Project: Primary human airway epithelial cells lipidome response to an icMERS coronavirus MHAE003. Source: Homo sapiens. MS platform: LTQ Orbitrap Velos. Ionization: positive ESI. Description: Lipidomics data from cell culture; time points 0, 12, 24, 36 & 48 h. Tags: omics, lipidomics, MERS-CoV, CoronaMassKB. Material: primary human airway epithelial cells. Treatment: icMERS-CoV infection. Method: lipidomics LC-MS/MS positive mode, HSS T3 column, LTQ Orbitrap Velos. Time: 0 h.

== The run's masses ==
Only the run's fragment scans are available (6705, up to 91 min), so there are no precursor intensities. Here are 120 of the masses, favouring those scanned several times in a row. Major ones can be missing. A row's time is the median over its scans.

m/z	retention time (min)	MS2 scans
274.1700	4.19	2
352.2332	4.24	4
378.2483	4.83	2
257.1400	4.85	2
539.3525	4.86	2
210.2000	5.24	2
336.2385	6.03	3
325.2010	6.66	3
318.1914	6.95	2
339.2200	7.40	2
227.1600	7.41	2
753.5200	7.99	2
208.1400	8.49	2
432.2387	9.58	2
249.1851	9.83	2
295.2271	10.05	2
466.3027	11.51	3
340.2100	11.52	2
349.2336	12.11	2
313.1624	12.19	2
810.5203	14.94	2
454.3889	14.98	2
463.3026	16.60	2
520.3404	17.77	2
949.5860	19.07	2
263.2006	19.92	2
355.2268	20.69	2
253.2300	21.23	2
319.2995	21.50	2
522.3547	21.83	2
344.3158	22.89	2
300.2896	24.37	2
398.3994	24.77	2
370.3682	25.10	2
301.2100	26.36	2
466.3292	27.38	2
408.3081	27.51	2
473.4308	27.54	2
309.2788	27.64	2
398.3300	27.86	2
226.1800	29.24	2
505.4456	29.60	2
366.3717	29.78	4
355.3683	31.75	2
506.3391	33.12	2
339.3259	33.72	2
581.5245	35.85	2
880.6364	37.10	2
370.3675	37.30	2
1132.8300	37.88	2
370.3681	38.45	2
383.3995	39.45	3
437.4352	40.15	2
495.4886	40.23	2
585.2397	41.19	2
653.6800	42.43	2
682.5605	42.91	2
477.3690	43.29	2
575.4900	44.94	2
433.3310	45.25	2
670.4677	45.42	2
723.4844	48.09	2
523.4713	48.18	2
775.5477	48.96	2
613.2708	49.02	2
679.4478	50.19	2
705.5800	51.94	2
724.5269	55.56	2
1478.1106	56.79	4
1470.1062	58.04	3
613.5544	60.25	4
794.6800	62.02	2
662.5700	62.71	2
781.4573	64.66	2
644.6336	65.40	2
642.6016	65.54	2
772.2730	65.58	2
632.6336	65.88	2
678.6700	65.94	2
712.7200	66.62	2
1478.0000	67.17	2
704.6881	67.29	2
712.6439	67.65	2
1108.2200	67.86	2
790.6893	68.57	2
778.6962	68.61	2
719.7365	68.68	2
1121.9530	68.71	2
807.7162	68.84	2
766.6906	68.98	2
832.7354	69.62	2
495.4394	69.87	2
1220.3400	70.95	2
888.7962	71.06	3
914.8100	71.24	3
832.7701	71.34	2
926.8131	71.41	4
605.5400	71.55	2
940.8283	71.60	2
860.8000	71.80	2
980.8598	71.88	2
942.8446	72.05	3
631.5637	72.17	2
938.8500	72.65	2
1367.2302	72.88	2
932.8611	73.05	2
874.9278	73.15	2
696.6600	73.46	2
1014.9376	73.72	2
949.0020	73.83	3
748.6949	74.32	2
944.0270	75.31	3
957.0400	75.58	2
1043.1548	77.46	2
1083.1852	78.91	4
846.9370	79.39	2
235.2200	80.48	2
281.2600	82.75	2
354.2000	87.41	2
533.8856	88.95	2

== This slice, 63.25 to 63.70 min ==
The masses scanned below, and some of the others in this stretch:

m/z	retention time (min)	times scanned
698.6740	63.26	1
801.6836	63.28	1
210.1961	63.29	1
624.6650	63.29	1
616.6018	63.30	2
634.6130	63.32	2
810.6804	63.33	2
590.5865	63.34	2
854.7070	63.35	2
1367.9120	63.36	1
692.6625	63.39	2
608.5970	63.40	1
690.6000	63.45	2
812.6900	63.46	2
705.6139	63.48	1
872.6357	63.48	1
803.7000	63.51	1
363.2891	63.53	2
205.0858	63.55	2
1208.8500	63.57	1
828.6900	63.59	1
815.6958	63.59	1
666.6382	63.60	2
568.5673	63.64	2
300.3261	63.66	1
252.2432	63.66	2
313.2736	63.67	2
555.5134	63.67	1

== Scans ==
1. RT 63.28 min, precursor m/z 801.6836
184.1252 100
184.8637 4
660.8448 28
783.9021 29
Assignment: Ion formula probably C46H94N2O6P+.

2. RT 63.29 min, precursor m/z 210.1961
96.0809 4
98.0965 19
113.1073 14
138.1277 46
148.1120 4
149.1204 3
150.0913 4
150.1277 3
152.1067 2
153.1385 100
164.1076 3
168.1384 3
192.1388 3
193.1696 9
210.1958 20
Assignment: C12H24N3+; most likely C12H23N3 as [M+H]+. No structure assigned.
Peaks:
- 96.0809: C6H10N+ (loss of C6H14N2)
- 98.0965: C6H12N+ (loss of C6H12N2)
- 113.1073: C6H13N2+ (loss of C6H11N)
- 138.1277: C9H16N+ (loss of C3H8N2)
- 153.1385: C9H17N2+ (loss of C3H7N)
- 193.1696: C12H21N2+ (loss of NH3)
- 210.1958: C12H24N3+ precursor

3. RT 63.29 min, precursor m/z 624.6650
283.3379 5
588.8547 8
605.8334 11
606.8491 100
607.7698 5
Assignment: Ion formula probably C41H86NO2+. A better scan would help confirm this.

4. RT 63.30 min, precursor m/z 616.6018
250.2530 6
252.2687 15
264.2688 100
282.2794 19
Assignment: Composition C41H78NO2+; not identified further. Class: Sphingolipids.
Peaks:
- 250.2530: C17H32N+
- 252.2687: C17H34N+
- 264.2688: C18H34N+
- 282.2794: C18H36NO+

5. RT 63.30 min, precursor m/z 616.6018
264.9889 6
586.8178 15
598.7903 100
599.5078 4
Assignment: Composition C41H78NO2+; not identified further. A better scan would help confirm this. Some main peaks are unassigned, so the spectrum may be mixed.

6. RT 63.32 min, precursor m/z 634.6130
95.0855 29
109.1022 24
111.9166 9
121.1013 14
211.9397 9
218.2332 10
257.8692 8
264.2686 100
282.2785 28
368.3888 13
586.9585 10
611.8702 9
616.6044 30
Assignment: Level 3: Cer 18:1;O2/23:1 | C41H79NO3 | [M+H]+. Double-bond positions are not determined.
Peaks:
- 95.0855: C7H11+
- 109.1022: C8H13+
- 121.1013: C9H13+
- 264.2686: C18H34N+
- 282.2785: C18H36NO+
- 368.3888: C24H50NO+
- 616.6044: C41H78NO2+ (loss of H2O)

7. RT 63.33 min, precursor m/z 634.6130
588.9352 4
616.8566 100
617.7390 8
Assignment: Composition C41H80NO3+; not identified further. A better scan would help confirm this. Some main peaks are unassigned, so the spectrum may be mixed.

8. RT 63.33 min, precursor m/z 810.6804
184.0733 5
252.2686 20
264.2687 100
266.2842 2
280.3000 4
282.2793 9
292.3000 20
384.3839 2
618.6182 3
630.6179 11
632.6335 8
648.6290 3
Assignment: Level 3: HexCer 18:1;O2/24:1 | C48H91NO8 | [M+H]+.
Peaks:
- 252.2686: C17H34N+
- 264.2687: C18H34N+
- 282.2793: C18H36NO+
- 292.3000: C20H38N+
- 630.6179: C42H80NO2+ (loss of C6H12O6)
- 632.6335: C42H82NO2+ (loss of C6H10O6)

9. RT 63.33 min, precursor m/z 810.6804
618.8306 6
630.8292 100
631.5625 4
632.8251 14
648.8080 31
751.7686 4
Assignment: Composition C48H92NO8+; not identified further. A better scan would help confirm this. Some main peaks are unassigned, so the spectrum may be mixed.

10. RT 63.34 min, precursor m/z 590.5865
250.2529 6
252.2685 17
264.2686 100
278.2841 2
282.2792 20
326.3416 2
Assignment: Level 3: Cer 18:1;O2/21:0 | C39H77NO3 | [M+H-H2O]+. Double-bond positions are not determined.
Peaks:
- 250.2529: C17H32N+
- 252.2685: C17H34N+
- 264.2686: C18H34N+
- 282.2792: C18H36NO+

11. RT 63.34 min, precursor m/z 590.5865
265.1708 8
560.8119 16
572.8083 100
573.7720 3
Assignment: Composition C39H76NO2+; not identified further. A better scan would help confirm this. Some main peaks are unassigned, so the spectrum may be mixed.

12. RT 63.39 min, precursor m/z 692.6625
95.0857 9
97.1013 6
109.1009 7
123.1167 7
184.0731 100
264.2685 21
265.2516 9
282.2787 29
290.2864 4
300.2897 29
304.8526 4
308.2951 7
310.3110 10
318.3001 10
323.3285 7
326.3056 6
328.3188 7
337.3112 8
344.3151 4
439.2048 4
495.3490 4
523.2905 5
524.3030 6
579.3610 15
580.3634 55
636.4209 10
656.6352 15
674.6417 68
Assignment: Likely inorganic or metal-containing ion. A better scan would help confirm this.

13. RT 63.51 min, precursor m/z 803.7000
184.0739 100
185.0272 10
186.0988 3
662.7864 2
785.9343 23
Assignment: Lipid: SM 41:0;O2 (C46H95N2O6P, [M+H]+).
Peaks:
- 184.0739: C5H15NO4P+

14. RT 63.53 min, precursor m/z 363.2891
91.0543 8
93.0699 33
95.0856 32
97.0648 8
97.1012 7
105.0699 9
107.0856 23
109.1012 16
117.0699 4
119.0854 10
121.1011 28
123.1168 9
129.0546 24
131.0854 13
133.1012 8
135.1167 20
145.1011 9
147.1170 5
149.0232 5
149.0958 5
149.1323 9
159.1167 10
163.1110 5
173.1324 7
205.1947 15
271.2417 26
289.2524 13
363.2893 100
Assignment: Lipid MG 20:3 (C23H40O4, [M+H-H2O]+); chains and positions are not fixed.
Peaks:
- 91.0543: C7H7+
- 93.0699: C7H9+
- 95.0856: C7H11+
- 97.0648: C6H9O+
- 97.1012: C7H13+
- 105.0699: C8H9+
- 107.0856: C8H11+
- 109.1012: C8H13+
- 117.0699: C9H9+
- 119.0854: C9H11+
- 121.1011: C9H13+
- 123.1168: C9H15+
- 129.0546: C6H9O3+
- 131.0854: C10H11+
- 133.1012: C10H13+
- 135.1167: C10H15+
- 145.1011: C11H13+
- 147.1170: C11H15+
- 149.0958: C10H13O+
- 149.1323: C11H17+
- 159.1167: C12H15+
- 163.1110: C11H15O+
- 173.1324: C13H17+ (loss of C10H22O3)
- 205.1947: C15H25+ (loss of C8H14O3)
- 271.2417: C20H31+ (loss of C3H8O3)
- 289.2524: C20H33O+ (loss of C3H6O2)
- 363.2893: C23H39O3+ precursor

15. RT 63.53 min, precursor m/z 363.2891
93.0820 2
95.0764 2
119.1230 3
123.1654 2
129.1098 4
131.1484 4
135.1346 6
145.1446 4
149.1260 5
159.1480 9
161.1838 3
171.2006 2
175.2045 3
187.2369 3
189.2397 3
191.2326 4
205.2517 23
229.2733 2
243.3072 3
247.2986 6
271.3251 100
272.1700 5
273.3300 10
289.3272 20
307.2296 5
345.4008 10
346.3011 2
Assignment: Composition C23H39O3+; not identified further. A better scan would help confirm this. Some main peaks are unassigned, so the spectrum may be mixed.

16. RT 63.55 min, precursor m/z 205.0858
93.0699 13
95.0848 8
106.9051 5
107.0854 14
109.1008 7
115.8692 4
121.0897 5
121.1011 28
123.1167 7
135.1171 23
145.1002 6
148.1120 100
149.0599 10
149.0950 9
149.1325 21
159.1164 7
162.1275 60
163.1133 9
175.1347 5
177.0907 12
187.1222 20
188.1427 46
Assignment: Ion formula probably C12H13O3+. This spectrum alone may not be enough to confirm it.

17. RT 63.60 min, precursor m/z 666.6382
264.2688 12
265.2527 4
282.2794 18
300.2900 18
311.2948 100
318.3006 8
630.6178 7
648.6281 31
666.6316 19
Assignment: C42H84NO4+; most likely C42H83NO4 as [M+H]+. No structure assigned. Class: Sphingolipids.
Peaks:
- 264.2688: C18H34N+
- 265.2527: C18H33O+
- 282.2794: C18H36NO+
- 300.2900: C18H38NO2+
- 311.2948: C20H39O2+
- 318.3006: C18H40NO3+
- 630.6178: C42H80NO2+ (loss of 2 H2O)
- 648.6281: C42H82NO3+ (loss of H2O)

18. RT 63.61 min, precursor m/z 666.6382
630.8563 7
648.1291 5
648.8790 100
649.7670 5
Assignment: Ion formula probably C42H84NO4+. Some main peaks are unassigned, so the spectrum may be mixed.

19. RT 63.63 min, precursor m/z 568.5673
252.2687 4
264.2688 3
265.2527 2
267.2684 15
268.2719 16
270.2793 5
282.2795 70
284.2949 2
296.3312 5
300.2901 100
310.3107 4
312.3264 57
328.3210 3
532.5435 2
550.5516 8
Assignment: Likely the lipid Cer 36:0;O2 (C36H73NO3, [M+H]+).
Peaks:
- 252.2687: C17H34N+
- 267.2684: C18H35O+
- 282.2795: C18H36NO+
- 296.3312: C20H42N+
- 300.2901: C18H38NO2+
- 312.3264: C20H42NO+
- 550.5516: C36H72NO2+ (loss of H2O)

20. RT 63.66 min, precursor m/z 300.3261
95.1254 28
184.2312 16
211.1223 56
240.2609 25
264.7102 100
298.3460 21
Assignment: Ion formula probably C19H42NO+. A better scan would help confirm this. Some main peaks are unassigned, so the spectrum may be mixed.

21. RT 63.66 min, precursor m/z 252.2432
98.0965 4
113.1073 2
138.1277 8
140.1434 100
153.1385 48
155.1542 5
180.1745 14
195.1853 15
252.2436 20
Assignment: C15H30N3+; most likely C15H29N3 as [M+H]+. No structure assigned.
Peaks:
- 98.0965: C6H12N+ (loss of C9H18N2)
- 138.1277: C9H16N+ (loss of C6H14N2)
- 140.1434: C9H18N+ (loss of C6H12N2)
- 153.1385: C9H17N2+ (loss of C6H13N)
- 155.1542: C9H19N2+ (loss of C6H11N)
- 180.1745: C12H22N+ (loss of C3H8N2)
- 195.1853: C12H23N2+ (loss of C3H7N)
- 252.2436: C15H30N3+ precursor

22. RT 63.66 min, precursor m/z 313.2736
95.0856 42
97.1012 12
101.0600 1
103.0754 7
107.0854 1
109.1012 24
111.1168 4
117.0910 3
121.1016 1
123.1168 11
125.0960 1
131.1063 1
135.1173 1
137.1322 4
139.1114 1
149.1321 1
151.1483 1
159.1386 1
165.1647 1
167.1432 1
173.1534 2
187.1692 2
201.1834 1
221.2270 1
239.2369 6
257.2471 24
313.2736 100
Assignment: Likely the lipid MG 16:0 (C19H38O4, [M+H-H2O]+).
Peaks:
- 95.0856: C7H11+
- 97.1012: C7H13+
- 103.0754: C5H11O2+
- 109.1012: C8H13+
- 111.1168: C8H15+
- 117.0910: C6H13O2+ (loss of C13H24O)
- 123.1168: C9H15+ (loss of C10H22O3)
- 137.1322: C10H17+ (loss of C9H20O3)
- 173.1534: C10H21O2+ (loss of C9H16O)
- 239.2369: C16H31O+ (loss of C3H6O2)
- 257.2471: C16H33O2+ (loss of C3H4O)
- 313.2736: C19H37O3+ precursor

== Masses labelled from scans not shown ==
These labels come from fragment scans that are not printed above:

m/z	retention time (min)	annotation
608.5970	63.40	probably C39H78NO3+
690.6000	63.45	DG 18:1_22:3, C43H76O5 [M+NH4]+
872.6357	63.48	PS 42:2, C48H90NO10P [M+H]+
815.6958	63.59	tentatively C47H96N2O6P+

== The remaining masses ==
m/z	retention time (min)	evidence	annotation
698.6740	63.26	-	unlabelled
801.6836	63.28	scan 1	tentatively C46H94N2O6P+
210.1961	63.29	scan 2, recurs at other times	probably C12H23N3 [M+H]+ (perhaps background, or a peak's tail)
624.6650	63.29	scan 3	tentatively C41H86NO2+
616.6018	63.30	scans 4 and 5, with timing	probably [M+H-H2O]+ of the molecule that gives 634.6130 (Cer 18:1;O2/23:1)
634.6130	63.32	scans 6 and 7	Cer 18:1;O2/23:1, C41H79NO3 [M+H]+
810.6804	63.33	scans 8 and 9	HexCer 18:1;O2/24:1, C48H91NO8 [M+H]+
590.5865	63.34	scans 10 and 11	Cer 18:1;O2/21:0, C39H77NO3 [M+H-H2O]+
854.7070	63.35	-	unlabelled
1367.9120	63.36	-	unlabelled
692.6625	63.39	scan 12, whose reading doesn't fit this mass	unlabelled
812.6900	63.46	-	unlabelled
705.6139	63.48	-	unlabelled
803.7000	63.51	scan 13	SM 41:0;O2, C46H95N2O6P [M+H]+
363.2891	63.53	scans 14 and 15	MG 20:3, C23H40O4 [M+H-H2O]+
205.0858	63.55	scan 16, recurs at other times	tentatively C12H13O3+ (perhaps background, or a peak's tail)
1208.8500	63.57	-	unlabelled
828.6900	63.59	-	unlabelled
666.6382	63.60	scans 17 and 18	probably C42H83NO4 [M+H]+
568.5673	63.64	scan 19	likely Cer 36:0;O2, C36H73NO3 [M+H]+
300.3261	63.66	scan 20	tentatively C19H42NO+ (the spectrum may be mixed)
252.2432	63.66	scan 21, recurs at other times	probably C15H29N3 [M+H]+ (perhaps background, or a peak's tail)
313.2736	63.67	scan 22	likely MG 16:0, C19H38O4 [M+H-H2O]+
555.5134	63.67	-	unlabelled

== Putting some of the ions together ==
- At 63.32 min, 2 masses probably come from one molecule, Cer 18:1;O2/23:1 (C41H79NO3): 634.6130 [M+H]+ and 616.6018 [M+H-H2O]+.